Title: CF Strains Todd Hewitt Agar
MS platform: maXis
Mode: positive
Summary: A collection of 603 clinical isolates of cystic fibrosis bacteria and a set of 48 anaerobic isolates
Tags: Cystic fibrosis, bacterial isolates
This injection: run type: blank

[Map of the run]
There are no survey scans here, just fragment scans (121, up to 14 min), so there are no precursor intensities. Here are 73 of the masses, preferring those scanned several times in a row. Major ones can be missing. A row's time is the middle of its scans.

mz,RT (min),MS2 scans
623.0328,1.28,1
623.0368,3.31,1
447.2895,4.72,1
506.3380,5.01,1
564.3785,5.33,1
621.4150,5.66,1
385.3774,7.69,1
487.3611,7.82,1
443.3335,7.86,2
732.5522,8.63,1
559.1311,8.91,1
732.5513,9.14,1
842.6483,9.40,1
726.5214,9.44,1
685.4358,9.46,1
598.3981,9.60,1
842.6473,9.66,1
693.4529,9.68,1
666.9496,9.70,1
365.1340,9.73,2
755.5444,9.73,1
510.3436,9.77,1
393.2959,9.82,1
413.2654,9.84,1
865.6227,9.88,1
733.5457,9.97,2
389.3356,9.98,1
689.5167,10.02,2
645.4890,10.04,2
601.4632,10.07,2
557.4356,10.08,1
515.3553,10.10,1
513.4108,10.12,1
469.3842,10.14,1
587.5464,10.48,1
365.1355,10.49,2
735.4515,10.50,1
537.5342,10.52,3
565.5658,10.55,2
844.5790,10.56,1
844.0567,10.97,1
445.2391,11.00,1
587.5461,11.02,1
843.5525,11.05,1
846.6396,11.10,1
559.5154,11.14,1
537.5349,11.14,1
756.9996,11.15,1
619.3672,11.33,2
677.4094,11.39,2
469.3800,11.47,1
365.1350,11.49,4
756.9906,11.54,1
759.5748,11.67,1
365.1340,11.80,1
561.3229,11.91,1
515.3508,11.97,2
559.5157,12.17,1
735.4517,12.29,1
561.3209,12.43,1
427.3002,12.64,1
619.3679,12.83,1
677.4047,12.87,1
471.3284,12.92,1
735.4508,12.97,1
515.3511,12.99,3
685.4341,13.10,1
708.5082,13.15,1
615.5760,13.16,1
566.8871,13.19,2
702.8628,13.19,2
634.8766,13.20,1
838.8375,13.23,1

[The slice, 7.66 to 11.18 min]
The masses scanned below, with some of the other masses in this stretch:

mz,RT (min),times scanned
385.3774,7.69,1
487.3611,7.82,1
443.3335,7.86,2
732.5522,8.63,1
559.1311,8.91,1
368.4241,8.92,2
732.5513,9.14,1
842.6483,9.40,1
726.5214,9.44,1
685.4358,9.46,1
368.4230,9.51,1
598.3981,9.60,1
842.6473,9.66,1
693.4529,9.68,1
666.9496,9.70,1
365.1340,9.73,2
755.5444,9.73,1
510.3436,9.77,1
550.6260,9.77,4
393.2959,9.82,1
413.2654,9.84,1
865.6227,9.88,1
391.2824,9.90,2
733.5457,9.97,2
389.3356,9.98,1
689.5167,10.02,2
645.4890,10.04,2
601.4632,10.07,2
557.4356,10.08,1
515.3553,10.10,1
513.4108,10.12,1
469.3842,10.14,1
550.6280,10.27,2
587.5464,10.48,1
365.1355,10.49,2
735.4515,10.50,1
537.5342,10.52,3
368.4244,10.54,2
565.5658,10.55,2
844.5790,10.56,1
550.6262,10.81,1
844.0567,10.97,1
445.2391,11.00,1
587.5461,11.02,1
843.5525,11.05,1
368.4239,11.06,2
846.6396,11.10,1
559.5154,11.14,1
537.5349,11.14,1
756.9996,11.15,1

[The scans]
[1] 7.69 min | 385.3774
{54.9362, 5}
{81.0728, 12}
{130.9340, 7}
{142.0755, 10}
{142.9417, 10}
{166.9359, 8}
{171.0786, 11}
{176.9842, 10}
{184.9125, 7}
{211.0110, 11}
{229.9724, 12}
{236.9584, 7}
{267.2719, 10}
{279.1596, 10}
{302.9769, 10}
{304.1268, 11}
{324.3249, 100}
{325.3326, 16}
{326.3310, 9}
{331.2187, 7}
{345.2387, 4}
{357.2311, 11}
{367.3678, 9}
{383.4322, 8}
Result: Best ion formula, uncertain: C23H49N2O2+. A better scan would help confirm this.
Fragment ions: 367.3678 C23H47N2O+; 324.3249 C21H42NO+

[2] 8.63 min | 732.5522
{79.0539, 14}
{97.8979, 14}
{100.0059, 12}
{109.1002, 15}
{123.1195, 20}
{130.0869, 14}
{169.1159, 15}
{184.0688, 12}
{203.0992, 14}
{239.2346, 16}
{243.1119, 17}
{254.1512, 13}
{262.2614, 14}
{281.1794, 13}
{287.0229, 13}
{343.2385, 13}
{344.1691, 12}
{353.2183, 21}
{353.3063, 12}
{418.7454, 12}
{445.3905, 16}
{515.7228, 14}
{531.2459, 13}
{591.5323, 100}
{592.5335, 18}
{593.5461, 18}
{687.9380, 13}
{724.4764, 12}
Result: Best ion formula, uncertain: C40H79NO8P+.
Fragment ions: 593.5461 C38H73O4+; 591.5323 C38H71O4+; 243.1119 C12H20O3P+; 239.2346 C16H31O+; 130.0869 C6H12NO2+; 109.1002 C8H13+; 79.0539 C6H7+

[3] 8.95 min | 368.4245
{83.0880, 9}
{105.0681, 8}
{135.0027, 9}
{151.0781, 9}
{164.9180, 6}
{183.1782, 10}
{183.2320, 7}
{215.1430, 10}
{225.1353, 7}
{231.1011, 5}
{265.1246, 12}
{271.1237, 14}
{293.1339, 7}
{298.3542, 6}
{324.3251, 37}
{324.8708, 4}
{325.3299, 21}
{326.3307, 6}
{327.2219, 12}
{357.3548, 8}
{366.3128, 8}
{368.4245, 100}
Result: Best ion formula, uncertain: C25H54N+. A better scan would help confirm this.

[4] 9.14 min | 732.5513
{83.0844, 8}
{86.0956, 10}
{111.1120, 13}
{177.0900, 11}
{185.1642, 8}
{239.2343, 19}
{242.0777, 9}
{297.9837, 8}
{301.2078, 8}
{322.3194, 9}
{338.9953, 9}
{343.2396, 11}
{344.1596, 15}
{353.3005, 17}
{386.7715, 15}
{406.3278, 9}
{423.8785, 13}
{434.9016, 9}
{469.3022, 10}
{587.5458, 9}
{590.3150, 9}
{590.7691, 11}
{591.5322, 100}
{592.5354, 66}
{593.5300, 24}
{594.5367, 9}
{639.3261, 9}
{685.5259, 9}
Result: Level 3: PE 35:1 | C40H78NO8P | [M+H]+.
Fragment ions: 591.5322 C38H71O4+; 344.1596 C16H27NO5P+; 242.0777 C7H17NO6P+; 239.2343 C16H31O+; 177.0900 C11H13O2+; 83.0844 C6H11+

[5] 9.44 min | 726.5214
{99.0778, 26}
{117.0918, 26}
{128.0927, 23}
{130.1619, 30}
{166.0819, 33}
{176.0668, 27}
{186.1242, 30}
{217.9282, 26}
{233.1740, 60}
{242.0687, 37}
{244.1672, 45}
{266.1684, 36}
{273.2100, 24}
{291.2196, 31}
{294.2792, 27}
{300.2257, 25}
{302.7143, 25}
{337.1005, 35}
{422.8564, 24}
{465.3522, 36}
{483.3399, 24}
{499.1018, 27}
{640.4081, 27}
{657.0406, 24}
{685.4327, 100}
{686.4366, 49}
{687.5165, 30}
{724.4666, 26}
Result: Fragments with one fitting formula: 117.0918 C6H13O2+.

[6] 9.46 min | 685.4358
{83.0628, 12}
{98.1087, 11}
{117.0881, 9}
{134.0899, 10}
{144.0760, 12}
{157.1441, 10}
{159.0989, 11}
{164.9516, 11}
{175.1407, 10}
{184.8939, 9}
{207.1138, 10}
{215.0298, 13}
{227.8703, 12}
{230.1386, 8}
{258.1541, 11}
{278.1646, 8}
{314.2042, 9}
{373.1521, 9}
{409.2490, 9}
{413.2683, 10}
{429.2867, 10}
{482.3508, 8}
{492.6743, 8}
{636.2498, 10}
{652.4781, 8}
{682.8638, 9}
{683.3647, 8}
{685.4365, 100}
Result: Best ion formula, uncertain: C42H63NaO4P+. This ion alone may not settle the call.

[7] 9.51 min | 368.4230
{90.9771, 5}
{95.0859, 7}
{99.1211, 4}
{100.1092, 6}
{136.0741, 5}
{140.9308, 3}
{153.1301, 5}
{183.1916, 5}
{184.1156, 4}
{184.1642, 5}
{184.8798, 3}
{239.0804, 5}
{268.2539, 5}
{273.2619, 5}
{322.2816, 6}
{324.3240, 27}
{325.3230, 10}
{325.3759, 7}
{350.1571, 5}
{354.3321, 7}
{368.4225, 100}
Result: Best ion formula, uncertain: C25H54N+. A better scan would help confirm this.

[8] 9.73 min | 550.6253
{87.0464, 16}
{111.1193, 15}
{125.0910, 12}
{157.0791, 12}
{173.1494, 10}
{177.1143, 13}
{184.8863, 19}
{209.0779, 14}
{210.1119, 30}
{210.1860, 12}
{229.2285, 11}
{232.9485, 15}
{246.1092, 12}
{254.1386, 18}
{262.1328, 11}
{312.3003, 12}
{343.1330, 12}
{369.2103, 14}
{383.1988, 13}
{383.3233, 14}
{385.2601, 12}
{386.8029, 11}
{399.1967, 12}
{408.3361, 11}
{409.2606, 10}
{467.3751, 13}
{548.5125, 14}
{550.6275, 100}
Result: Best ion formula, uncertain: C38H80N+. A better scan would help confirm this. Some main peaks are unassigned, so the spectrum may be mixed.

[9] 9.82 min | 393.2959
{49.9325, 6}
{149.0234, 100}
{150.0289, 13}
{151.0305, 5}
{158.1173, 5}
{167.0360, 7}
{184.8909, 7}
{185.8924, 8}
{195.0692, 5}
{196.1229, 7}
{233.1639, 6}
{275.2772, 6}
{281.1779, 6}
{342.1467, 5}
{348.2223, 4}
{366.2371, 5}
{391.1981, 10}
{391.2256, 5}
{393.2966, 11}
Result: The ion is C22H42NaO4+. A better scan would help confirm this.

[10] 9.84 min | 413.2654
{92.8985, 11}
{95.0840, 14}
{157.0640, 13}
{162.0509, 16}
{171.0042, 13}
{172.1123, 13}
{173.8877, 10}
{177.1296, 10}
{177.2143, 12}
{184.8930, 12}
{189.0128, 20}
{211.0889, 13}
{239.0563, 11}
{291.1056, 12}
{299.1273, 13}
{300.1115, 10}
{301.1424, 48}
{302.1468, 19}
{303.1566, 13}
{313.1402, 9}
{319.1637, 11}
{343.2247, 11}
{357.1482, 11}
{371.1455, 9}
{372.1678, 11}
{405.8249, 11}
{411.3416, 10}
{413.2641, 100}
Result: Likely formula C24H38O4 ([M+Na]+, ion C24H38NaO4+).

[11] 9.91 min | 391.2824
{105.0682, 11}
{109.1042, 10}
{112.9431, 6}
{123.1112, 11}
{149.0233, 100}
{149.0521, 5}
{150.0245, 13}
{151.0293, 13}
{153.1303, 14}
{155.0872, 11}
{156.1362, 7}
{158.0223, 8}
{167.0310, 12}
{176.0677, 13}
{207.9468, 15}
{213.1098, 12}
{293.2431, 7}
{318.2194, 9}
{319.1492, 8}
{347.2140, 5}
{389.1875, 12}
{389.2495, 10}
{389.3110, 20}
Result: Comes out with scan 10, and together they fit one molecule, C24H38O4, as [M+Na]+ there and [M+H]+ here. So this ion is probably C24H39O4+.

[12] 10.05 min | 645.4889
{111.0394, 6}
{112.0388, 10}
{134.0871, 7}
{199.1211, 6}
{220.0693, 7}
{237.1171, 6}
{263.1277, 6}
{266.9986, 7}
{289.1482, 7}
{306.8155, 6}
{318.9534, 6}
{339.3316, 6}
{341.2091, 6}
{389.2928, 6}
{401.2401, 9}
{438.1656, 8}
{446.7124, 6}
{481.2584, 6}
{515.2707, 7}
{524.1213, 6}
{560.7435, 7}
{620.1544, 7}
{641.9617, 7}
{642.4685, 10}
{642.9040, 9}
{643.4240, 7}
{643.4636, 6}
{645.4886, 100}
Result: Best ion formula, uncertain: C34H70NaO9+. This ion alone may not settle the call.

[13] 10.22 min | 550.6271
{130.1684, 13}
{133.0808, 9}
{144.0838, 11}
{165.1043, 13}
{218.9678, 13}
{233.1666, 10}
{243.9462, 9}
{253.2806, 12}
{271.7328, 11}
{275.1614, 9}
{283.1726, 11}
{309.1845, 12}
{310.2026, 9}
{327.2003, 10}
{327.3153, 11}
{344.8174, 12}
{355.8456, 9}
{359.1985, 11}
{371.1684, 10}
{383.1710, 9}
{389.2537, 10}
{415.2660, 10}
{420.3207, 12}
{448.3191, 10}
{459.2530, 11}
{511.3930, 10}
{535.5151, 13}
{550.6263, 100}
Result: Best ion formula, uncertain: C38H80N+. A better scan would help confirm this. Some main peaks are unassigned, so the spectrum may be mixed.

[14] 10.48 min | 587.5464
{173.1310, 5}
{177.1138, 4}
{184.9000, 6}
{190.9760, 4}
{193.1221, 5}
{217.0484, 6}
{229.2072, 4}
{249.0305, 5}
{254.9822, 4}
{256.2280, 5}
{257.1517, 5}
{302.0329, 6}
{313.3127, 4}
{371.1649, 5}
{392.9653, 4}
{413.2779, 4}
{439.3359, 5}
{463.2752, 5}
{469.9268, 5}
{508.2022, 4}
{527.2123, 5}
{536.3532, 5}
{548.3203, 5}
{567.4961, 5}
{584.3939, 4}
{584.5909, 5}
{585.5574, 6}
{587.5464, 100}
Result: Best ion formula, uncertain: C36H72N2NaO2+. This ion alone may not settle the call.

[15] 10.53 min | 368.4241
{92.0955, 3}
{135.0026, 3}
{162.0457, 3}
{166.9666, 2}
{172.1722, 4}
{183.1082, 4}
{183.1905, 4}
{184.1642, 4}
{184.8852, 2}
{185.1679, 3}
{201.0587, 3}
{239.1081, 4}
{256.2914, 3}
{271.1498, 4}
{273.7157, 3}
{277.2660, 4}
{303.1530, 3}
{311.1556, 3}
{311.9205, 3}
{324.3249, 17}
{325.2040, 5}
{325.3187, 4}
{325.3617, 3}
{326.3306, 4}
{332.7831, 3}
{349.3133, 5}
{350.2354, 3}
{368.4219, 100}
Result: Best ion formula, uncertain: C25H54N+. A better scan would help confirm this.

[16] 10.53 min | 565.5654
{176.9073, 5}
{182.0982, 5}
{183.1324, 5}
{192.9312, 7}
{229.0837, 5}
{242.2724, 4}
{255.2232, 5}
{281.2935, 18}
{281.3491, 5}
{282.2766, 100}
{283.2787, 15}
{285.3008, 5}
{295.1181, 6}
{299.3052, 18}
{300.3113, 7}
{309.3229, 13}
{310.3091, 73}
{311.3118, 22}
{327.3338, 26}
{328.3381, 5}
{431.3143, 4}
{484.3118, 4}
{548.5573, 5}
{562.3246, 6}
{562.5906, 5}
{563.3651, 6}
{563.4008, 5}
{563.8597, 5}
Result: [M+H]+ of C36H72N2O2; probably N-[2-(hexadecanoylamino)ethyl]octadecanamide, CCCCCCCCCCCCCCCCCC(=O)NCCNC(=O)CCCCCCCCCCCCCCC or a near isomer.
Fragment ions: 327.3338 C20H43N2O+; 310.3091 C20H40NO+; 309.3229 C20H41N2+; 299.3052 C18H39N2O+; 282.2766 C18H36NO+; 281.2935 C18H37N2+

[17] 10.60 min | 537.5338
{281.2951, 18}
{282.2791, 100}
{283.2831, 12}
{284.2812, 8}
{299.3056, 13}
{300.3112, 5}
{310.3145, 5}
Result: [M+H]+ of C34H68N2O2; a weak lead is N-[2-(hexadecanoylamino)ethyl]hexadecanamide, CCCCCCCCCCCCCCCC(=O)NCCNC(=O)CCCCCCCCCCCCCCC or something close to it.
Fragment ions: 299.3056 C18H39N2O+; 282.2791 C18H36NO+; 281.2951 C18H37N2+

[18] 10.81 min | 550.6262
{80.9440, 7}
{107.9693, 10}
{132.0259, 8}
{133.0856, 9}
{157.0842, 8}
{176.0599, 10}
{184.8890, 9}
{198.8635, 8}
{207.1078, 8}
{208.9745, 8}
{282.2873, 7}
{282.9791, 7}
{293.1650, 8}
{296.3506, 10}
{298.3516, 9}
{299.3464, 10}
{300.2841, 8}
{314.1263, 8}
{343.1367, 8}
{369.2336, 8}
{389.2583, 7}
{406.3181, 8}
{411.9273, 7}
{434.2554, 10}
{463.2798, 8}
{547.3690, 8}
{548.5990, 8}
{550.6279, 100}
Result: Best ion formula, uncertain: C38H80N+. A better scan would help confirm this.

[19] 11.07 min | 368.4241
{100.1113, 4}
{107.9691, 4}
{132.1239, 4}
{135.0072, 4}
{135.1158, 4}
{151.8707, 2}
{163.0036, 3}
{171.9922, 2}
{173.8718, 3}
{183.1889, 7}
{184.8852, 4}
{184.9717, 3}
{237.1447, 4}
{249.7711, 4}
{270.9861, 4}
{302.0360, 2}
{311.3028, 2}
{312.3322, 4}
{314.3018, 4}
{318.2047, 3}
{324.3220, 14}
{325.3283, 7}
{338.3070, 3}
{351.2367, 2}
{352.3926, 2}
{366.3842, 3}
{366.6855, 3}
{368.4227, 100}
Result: Best ion formula, uncertain: C25H54N+. A better scan would help confirm this.

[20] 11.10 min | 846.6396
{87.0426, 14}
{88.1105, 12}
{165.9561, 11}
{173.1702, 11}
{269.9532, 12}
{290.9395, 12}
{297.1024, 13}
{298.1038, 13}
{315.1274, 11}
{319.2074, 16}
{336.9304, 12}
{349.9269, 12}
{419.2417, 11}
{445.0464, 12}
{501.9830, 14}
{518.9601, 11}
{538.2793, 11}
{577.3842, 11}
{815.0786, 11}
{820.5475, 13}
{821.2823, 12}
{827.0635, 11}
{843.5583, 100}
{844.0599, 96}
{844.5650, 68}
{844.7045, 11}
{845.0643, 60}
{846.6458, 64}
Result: Fragments with one fitting formula: 88.1105 C5H14N+, 87.0426 C4H7O2+.

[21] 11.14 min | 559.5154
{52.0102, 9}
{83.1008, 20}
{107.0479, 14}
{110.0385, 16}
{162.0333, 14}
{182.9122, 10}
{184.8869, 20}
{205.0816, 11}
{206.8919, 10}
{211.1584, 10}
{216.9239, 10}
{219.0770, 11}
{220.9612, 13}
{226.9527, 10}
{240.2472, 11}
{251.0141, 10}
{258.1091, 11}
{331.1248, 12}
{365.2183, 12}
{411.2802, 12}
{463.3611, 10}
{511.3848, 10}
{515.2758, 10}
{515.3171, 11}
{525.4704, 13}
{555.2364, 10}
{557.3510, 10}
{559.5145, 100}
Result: Best ion formula, uncertain: C34H68N2NaO2+. This ion alone may not settle the call.

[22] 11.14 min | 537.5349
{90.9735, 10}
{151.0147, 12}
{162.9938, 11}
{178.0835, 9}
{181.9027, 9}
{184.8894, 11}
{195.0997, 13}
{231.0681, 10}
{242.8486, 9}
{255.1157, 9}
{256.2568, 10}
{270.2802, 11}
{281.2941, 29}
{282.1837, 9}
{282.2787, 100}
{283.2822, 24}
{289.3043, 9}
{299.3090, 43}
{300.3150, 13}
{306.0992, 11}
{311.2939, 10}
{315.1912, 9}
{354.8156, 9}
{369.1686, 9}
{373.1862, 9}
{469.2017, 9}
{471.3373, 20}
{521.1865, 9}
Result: Best ion formula, uncertain: C34H69N2O2+.

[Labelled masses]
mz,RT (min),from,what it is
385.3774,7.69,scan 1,tentatively C23H49N2O2+
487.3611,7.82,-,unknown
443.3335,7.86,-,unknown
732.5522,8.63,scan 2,tentatively C40H79NO8P+
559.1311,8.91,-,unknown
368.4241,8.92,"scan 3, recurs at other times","tentatively C25H54N+ (perhaps background, or a peak's tail)"
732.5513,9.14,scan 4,"PE 35:1, C40H78NO8P [M+H]+"
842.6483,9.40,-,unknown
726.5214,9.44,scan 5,unknown
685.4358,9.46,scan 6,tentatively C42H63NaO4P+
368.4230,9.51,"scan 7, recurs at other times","tentatively C25H54N+ (perhaps background, or a peak's tail)"
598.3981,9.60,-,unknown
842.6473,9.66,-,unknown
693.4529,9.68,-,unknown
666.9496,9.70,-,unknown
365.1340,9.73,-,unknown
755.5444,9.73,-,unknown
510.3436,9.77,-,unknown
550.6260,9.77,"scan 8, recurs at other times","tentatively C38H80N+ (the spectrum may be mixed) (perhaps background, or a peak's tail)"
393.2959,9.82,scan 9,probably C22H42NaO4+
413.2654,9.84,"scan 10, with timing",probably [M+Na]+ of the molecule that gives 391.2824 (C24H38O4)
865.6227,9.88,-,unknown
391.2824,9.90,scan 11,probably C24H38O4 [M+H]+ (the spectrum may be mixed)
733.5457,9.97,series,"likely a PEG-type polymer or detergent, in a series with steps of C2H4O"
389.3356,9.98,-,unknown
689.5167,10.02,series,"likely a PEG-type polymer or detergent, in a series with steps of C2H4O"
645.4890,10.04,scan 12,"tentatively C34H70NaO9+, in a PEG-type series, so probably a contaminant"
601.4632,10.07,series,"likely a PEG-type polymer or detergent, in a series with steps of C2H4O"
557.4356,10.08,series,"likely a PEG-type polymer or detergent, in a series with steps of C2H4O"
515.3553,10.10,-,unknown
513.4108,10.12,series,"likely a PEG-type polymer or detergent, in a series with steps of C2H4O"
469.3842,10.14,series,"likely a PEG-type polymer or detergent, in a series with steps of C2H4O"
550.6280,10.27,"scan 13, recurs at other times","tentatively C38H80N+ (the spectrum may be mixed) (perhaps background, or a peak's tail)"
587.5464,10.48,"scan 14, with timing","probably [M+Na]+ of the molecule that gives 565.5658 (likely N-[2-(hexadecanoylamino)ethyl]octadecanamide or an isomer), usually a lab contaminant"
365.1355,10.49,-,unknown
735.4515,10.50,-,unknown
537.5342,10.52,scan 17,"tentatively N-[2-(hexadecanoylamino)ethyl]hexadecanamide or an isomer, C34H68N2O2 [M+H]+, usually a lab contaminant"
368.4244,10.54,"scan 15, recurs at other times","tentatively C25H54N+ (perhaps background, or a peak's tail)"
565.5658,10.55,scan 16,"likely N-[2-(hexadecanoylamino)ethyl]octadecanamide or an isomer, C36H72N2O2 [M+H]+, usually a lab contaminant"
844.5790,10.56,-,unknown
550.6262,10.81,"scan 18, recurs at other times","tentatively C38H80N+ (perhaps background, or a peak's tail)"
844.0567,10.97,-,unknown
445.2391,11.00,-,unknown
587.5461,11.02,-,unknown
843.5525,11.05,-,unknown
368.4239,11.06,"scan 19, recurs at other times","tentatively C25H54N+ (perhaps background, or a peak's tail)"
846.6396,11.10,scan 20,unknown
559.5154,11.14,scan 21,tentatively C34H68N2NaO2+
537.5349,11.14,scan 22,tentatively C34H69N2O2+
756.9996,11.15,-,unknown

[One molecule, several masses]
- At 9.90 min, 2 masses probably come from one molecule, C24H38O4: 391.2824 [M+H]+ and 413.2654 [M+Na]+.
- At 10.55 min, 2 masses probably come from one molecule, likely N-[2-(hexadecanoylamino)ethyl]octadecanamide or an isomer (C36H72N2O2), usually a lab contaminant: 565.5658 [M+H]+ and 587.5464 [M+Na]+.